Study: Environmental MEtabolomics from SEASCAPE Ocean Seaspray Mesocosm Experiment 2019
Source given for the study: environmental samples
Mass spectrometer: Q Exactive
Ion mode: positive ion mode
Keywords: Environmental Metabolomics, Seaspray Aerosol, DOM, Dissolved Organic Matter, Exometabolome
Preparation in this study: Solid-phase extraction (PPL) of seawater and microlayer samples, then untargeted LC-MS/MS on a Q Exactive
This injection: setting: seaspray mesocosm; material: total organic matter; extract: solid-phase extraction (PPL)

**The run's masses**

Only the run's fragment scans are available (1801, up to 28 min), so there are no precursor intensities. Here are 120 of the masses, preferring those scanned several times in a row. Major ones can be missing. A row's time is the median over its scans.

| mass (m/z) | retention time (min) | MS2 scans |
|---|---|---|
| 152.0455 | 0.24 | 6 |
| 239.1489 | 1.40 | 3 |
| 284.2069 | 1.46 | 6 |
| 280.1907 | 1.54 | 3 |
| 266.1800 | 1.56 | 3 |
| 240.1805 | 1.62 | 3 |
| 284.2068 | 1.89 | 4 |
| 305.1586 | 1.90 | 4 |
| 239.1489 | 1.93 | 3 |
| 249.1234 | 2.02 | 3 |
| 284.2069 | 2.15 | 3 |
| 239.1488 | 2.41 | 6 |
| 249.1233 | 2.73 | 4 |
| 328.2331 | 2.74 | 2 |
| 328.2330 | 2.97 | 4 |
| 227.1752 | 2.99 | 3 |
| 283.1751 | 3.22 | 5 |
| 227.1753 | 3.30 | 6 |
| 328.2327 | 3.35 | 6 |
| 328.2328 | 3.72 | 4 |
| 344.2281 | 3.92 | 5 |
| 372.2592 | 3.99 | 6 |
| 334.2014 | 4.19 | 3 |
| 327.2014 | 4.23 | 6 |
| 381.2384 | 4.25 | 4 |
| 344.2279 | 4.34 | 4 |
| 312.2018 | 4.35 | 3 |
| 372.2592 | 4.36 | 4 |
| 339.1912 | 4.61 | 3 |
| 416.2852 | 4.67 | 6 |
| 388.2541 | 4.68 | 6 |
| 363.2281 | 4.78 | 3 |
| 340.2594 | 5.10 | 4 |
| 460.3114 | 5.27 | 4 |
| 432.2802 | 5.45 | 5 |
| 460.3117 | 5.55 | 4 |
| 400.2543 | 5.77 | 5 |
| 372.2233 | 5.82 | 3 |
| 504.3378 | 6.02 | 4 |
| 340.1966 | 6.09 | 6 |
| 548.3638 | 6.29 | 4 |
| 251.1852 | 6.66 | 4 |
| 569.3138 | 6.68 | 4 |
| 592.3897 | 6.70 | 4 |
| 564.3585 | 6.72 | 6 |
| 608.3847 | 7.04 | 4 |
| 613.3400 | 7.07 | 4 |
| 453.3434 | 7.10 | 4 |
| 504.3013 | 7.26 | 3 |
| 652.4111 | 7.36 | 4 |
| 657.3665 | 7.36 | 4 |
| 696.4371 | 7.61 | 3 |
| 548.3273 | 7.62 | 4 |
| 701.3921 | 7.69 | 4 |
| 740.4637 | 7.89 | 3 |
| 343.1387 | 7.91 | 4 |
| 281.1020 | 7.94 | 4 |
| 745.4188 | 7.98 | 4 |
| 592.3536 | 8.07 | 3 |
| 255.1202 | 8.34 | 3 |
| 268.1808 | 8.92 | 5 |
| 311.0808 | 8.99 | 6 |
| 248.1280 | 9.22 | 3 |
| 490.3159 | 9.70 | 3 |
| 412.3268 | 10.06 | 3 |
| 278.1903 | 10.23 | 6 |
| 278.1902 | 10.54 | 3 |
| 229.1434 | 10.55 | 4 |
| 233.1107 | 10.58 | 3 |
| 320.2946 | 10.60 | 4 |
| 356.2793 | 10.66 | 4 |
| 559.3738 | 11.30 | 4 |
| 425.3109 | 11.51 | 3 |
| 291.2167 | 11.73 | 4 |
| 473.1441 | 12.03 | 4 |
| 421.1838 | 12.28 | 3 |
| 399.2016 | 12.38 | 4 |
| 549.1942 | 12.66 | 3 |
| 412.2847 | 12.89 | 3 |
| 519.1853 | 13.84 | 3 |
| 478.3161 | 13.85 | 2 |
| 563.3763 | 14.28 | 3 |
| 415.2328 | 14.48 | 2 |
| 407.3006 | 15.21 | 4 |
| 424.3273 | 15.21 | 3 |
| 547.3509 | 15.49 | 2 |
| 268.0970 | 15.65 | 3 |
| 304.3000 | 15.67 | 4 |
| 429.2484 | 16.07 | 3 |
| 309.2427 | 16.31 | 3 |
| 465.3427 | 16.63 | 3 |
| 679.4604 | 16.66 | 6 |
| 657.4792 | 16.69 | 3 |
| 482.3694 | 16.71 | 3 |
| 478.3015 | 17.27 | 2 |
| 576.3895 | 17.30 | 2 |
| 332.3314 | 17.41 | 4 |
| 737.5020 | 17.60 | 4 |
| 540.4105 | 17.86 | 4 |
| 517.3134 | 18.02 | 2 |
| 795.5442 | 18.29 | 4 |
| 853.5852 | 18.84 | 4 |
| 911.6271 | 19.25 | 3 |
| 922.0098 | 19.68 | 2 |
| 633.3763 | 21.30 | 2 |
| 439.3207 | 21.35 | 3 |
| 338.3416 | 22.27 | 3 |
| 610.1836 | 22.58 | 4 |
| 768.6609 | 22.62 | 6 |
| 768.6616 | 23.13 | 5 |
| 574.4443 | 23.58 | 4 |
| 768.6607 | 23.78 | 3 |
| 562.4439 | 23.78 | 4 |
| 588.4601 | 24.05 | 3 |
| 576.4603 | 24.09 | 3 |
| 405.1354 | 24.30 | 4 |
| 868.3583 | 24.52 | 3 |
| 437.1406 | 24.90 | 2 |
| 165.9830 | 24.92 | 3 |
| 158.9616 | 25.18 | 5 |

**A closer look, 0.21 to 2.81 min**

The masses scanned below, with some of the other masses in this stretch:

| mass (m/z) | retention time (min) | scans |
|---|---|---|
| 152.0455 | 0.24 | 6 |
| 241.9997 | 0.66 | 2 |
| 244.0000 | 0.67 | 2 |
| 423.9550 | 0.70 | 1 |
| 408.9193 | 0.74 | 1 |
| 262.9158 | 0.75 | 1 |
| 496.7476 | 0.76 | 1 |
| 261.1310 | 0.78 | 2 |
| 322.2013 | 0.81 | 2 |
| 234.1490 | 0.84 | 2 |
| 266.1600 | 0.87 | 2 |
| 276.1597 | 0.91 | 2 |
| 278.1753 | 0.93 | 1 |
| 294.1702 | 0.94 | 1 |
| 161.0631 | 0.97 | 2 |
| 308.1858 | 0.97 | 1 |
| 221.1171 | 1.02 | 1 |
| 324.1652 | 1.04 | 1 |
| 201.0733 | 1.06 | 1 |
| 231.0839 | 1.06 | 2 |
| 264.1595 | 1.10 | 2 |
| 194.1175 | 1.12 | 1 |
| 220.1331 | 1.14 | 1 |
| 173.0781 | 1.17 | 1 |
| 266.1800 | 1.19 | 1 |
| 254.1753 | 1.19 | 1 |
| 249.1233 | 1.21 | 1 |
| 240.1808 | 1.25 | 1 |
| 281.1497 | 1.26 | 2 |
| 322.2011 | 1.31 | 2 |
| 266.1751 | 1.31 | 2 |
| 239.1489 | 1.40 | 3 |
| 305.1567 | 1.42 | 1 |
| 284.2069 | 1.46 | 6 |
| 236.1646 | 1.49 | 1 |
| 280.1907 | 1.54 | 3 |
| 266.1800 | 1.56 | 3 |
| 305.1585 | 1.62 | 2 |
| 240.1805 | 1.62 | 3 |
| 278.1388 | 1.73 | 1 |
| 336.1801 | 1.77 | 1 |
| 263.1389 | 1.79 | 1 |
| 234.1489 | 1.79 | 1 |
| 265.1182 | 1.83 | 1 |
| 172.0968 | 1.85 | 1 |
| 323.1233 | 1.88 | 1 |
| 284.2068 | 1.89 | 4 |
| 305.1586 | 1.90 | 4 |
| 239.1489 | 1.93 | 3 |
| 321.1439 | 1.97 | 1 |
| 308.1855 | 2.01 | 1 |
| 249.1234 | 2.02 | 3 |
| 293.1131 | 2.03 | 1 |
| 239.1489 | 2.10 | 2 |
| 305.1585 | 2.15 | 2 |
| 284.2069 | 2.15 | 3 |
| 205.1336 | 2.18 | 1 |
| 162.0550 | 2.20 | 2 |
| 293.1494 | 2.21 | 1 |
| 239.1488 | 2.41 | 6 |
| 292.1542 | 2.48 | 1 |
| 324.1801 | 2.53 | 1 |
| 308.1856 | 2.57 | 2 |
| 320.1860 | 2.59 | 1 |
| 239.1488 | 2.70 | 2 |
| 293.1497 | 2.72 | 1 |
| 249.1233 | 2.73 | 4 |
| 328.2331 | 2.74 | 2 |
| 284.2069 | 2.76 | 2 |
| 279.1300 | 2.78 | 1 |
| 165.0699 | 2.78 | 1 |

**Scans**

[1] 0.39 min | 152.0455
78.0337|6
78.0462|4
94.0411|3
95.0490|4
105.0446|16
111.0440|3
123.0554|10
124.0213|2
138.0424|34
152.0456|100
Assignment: The ion is C6H6N3O2+.

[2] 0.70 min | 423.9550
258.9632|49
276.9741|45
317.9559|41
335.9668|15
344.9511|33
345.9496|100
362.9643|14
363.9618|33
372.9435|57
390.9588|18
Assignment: Likely inorganic or metal-containing ion. Confidence 0.80.

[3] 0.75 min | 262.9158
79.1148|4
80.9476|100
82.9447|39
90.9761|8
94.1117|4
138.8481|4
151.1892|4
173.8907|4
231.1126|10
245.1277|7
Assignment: Likely inorganic or metal-containing ion. Confidence 0.80.

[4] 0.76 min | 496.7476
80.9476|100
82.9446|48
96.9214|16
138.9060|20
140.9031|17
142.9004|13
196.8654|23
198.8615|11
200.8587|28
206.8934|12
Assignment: Likely inorganic or metal-containing ion. Confidence 0.80.

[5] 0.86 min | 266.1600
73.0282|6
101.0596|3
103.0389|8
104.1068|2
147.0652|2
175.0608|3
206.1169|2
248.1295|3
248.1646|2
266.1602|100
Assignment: Tentative composition C11H24NO6+. The call may need more than this one scan. Confidence 0.57.
Peaks: 73.0282: C3H5O2+ loss of C8H19NO4; 101.0596: C5H9O2+ loss of C6H15NO4; 103.0389: C4H7O3+ loss of C7H17NO3; 147.0652: C6H11O4+ loss of C5H13NO2; 266.1602: C11H24NO6+ (precursor)

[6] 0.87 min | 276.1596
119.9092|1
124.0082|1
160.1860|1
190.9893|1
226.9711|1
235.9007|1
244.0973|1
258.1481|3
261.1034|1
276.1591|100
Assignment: Tentative composition C16H22NO3+.

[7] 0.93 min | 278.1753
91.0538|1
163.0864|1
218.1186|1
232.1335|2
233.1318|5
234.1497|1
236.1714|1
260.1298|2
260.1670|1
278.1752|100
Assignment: Tentative composition C16H24NO3+.

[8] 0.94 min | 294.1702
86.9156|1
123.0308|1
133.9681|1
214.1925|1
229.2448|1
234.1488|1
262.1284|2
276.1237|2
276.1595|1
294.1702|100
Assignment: Tentative composition C16H24NO4+. This ion alone may not settle the call.

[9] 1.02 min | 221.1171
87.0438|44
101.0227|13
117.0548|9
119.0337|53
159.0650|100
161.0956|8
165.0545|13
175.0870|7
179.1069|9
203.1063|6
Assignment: The ion is C13H17O3+. A better scan would help confirm this. Some main peaks are unassigned, so the spectrum may be mixed.

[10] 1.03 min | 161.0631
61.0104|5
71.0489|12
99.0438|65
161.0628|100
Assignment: Tentative composition C7H13O2S+. Confidence 0.84.
Peaks: 61.0104: C2H5S+ loss of C5H8O2; 71.0489: C4H7O+ loss of C3H6OS; 99.0438: C5H7O2+ loss of C2H6S; 161.0628: C7H13O2S+ (precursor)
Candidates for C7H13O2S [M]+, with the chance of each: [(E)-4-methoxy-4-oxobut-2-enyl]-dimethylsulfanium, COC(=O)C=CC[S+](C)C (0.10); C=C(C[S+](C)C)C(=O)OC (in silico) (0.05); CC(=O)C(=O)CC[S+](C)C (in silico) (0.04); none of these (0.81)

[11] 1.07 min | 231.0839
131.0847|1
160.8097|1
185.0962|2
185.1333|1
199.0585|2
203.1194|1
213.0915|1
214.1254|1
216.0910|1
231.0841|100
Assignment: Tentative composition C8H16NaO6+. The call may need more than this one scan.

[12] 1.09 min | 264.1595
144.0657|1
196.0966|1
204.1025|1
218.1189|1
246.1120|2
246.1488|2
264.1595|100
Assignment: Tentative composition C15H22NO3+. A better scan would help confirm this. Confidence 0.73.
Peaks: 144.0657: C6H10NO3+ loss of C9H12; 196.0966: C10H14NO3+ loss of C5H8; 204.1025: C12H14NO2+ loss of C3H8O; 246.1488: C15H20NO2+ loss of H2O; 264.1595: C15H22NO3+ (precursor)
Candidates for C15H21NO3 [M+H]+, with the chance of each: Hydroxypethidine, CCOC(=O)C1(c2cccc(O)c2)CCN(C)CC1 (0.11); none of these (0.89)

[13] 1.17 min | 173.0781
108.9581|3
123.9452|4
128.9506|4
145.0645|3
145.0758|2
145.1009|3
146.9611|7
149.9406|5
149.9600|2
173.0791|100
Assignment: Likely inorganic or metal-containing ion. Confidence 0.80.

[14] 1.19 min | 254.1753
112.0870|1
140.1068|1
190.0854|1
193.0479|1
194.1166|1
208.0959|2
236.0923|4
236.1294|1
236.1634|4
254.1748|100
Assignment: Ion C14H24NO3+, likely [M+H]+ of C14H23NO3; structure open.

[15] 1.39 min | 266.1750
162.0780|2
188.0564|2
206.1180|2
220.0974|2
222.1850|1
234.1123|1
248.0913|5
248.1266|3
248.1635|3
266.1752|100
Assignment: The ion is C15H24NO3+.

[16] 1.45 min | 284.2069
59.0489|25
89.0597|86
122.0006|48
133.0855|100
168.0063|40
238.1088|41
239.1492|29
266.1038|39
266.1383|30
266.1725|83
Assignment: The ion is C12H30NO6+. A better scan would help confirm this.

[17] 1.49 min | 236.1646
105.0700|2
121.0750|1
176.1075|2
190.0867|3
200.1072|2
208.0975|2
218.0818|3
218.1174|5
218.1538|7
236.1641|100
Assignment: The ion is C14H22NO2+.

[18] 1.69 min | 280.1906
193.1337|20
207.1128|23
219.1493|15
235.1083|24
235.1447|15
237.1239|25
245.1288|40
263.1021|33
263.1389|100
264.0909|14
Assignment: Tentative composition C16H26NO3+. A better scan would help confirm this. Some main peaks are unassigned, so the spectrum may be mixed.

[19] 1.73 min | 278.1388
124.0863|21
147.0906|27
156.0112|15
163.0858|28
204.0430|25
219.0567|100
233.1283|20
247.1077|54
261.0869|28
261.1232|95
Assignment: Tentative composition C15H20NO4+. The call may need more than this one scan. Some main peaks are unassigned, so the spectrum may be mixed.

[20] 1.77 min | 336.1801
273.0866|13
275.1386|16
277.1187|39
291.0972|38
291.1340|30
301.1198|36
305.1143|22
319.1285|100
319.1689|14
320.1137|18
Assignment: Tentative composition C18H26NO5+. The call may need more than this one scan. Some main peaks are unassigned, so the spectrum may be mixed.

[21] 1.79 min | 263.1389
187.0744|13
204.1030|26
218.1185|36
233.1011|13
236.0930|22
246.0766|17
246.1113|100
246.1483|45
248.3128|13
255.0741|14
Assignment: Tentative composition C14H19N2O3+. Some main peaks are unassigned, so the spectrum may be mixed.

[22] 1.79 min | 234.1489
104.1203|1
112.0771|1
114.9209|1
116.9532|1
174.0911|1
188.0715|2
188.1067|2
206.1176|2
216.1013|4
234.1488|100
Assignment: Tentative composition C14H20NO2+.

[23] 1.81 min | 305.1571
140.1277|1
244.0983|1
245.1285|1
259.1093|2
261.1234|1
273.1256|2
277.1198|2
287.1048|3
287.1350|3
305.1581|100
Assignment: The ion is C12H26NaO7+. This ion alone may not settle the call.

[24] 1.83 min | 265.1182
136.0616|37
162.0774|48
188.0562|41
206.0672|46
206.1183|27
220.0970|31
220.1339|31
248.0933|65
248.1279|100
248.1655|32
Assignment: Tentative composition C13H17N2O4+.

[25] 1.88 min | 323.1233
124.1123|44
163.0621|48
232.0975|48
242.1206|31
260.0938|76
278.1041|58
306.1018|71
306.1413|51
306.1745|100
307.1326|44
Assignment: The ion is C15H19N2O6+. A better scan would help confirm this. Some main peaks are unassigned, so the spectrum may be mixed.

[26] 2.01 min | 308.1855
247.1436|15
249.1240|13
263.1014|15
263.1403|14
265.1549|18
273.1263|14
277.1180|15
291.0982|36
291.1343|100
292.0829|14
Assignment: Likely metal adduct ion. Confidence 0.80.

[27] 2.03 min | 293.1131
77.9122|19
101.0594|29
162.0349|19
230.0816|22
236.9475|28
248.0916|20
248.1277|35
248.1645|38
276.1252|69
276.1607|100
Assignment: Tentative composition C14H17N2O5+. A better scan would help confirm this. Some main peaks are unassigned, so the spectrum may be mixed.

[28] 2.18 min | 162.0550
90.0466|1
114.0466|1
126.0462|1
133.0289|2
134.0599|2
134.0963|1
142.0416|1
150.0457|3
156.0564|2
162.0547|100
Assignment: The ion is C9H8NO2+.

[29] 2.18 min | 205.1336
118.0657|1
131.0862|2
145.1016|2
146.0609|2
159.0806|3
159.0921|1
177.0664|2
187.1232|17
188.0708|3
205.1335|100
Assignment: Ion C12H17N2O+, likely [M+H]+ of C12H16N2O; structure open. Confidence 0.77.
Peaks: 118.0657: C8H8N+ loss of C4H9NO; 131.0862: C10H11+ loss of C2H6N2O; 145.1016: C11H13+ loss of CH4N2O; 146.0609: C9H8NO+ loss of C3H9N; 159.0806: C11H11O+ loss of CH6N2; 159.0921: C10H11N2+ loss of C2H6O; 187.1232: C12H15N2+ loss of H2O; 205.1335: C12H17N2O+ (precursor)
Candidates for C12H16N2O [M+H]+, with the chance of each: 3-(4,6-dimethyl-1H-benzimidazol-2-yl)propan-1-ol, Cc1cc(C)c2nc(CCCO)[nH]c2c1 (0.09); 3-(5,6-dimethyl-1H-benzimidazol-2-yl)propan-1-ol, Cc1cc2nc(CCCO)[nH]c2cc1C (0.04); none of these (0.87)

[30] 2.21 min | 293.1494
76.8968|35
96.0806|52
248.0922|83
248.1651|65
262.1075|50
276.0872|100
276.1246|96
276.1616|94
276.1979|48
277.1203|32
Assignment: Tentative composition C15H21N2O4+. A better scan would help confirm this.

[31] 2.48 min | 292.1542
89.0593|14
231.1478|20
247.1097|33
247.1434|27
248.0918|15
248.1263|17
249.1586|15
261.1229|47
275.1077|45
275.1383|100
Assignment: Reads as calcium adduct ion (CaC11H25N4ONa+). Confidence 0.68.

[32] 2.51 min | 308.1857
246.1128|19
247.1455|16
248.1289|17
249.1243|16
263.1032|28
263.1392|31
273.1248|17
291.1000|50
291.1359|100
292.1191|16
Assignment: Likely metal adduct ion. Confidence 0.80.

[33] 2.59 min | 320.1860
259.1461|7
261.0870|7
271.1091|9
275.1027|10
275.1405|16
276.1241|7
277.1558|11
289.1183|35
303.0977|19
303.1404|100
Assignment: Likely metal adduct ion. Confidence 0.55.

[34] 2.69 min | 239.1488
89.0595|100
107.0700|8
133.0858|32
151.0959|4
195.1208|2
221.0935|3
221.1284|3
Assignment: Likely pentaethylene glycol, OCCOCCOCCOCCOCCO (C10H22O6, [M+H]+). Confidence 0.84.
Peaks: 89.0595: C4H9O2+ (piece *CCOCCO); 107.0700: C4H11O3+ (piece *OCCOCCO); 133.0858: C6H13O3+ (piece *CCOCCOCCO)
Candidates for C10H22O6 [M+H]+, with the chance of each: pentaethylene glycol, OCCOCCOCCOCCOCCO (0.84); none of these (0.16)

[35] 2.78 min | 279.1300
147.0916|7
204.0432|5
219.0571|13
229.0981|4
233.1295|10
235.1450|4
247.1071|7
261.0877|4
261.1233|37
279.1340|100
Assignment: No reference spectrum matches. No confident formula.

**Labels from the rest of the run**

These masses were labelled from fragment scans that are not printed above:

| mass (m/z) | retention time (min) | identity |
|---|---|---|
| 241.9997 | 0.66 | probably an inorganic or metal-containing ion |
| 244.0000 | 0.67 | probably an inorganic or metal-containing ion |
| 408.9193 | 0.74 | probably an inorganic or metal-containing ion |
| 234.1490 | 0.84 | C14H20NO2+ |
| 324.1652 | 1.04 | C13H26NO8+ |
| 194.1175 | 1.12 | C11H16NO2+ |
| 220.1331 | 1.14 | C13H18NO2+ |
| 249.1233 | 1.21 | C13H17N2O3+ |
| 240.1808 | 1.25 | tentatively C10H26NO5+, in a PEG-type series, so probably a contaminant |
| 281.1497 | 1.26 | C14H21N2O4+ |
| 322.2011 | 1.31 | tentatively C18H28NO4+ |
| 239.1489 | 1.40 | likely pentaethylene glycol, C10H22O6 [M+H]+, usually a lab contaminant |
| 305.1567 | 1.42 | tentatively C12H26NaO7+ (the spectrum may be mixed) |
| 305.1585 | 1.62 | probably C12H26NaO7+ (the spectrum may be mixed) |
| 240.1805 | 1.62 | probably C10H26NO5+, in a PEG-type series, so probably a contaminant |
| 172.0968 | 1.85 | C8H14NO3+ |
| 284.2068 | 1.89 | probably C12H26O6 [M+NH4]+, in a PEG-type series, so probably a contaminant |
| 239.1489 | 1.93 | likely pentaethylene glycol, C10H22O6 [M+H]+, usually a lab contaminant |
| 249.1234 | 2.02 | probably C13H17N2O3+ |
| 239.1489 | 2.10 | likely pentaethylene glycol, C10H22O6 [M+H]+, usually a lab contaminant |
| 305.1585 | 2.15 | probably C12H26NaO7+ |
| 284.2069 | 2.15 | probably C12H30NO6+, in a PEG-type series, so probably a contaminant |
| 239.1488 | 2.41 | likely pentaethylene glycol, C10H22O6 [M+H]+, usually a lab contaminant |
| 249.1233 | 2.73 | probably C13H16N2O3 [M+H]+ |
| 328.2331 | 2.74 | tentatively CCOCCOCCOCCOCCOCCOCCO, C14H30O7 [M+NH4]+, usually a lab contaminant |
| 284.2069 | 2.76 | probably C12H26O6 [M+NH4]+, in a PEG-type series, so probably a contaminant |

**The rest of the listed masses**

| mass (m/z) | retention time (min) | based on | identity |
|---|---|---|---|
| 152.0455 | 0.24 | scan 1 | probably C6H6N3O2+ |
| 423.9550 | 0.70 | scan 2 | probably an inorganic or metal-containing ion |
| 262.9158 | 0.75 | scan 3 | probably an inorganic or metal-containing ion |
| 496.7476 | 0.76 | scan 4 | probably an inorganic or metal-containing ion |
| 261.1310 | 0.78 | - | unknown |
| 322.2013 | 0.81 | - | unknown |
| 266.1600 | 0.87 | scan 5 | tentatively C11H24NO6+ |
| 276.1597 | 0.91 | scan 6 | tentatively C16H22NO3+ |
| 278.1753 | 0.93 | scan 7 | tentatively C16H24NO3+ |
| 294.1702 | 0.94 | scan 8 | tentatively C16H24NO4+ |
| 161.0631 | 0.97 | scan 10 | tentatively C7H13O2S+ |
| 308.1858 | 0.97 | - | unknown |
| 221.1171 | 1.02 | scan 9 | probably C13H17O3+ (the spectrum may be mixed) |
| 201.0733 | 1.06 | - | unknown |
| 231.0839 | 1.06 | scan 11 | tentatively C8H16NaO6+ |
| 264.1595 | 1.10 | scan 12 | tentatively C15H22NO3+ |
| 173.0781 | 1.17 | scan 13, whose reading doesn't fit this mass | unknown |
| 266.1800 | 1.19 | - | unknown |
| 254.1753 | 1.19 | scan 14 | probably C14H23NO3 [M+H]+ |
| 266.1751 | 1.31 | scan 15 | probably C15H24NO3+ |
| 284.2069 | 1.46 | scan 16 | probably C12H30NO6+, in a PEG-type series, so probably a contaminant |
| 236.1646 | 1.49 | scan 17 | probably C14H22NO2+ |
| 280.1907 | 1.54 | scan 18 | tentatively C16H26NO3+ (the spectrum may be mixed) |
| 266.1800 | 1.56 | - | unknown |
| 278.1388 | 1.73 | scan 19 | tentatively C15H20NO4+ (the spectrum may be mixed) |
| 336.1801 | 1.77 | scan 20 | tentatively C18H26NO5+ (the spectrum may be mixed) |
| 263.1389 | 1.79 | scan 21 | tentatively C14H19N2O3+ (the spectrum may be mixed) |
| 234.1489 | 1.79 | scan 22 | tentatively C14H20NO2+ |
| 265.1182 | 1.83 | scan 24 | tentatively C13H17N2O4+ |
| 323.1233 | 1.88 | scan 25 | probably C15H19N2O6+ (the spectrum may be mixed) |
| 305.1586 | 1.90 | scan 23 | probably C12H26NaO7+ |
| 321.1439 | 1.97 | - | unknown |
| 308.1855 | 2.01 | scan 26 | probably a metal adduct ion |
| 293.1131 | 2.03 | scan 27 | tentatively C14H17N2O5+ (the spectrum may be mixed) |
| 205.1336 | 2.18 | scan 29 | probably C12H16N2O [M+H]+ |
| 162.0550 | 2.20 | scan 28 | probably C9H8NO2+ |
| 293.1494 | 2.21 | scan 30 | tentatively C15H21N2O4+ |
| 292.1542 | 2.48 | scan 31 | probably a calcium adduct ion |
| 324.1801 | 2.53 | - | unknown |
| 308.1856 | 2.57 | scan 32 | probably a metal adduct ion |
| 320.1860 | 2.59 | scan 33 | probably a metal adduct ion |
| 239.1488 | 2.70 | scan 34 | likely pentaethylene glycol, C10H22O6 [M+H]+, usually a lab contaminant |
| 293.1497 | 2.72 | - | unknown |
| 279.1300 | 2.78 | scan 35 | unknown |
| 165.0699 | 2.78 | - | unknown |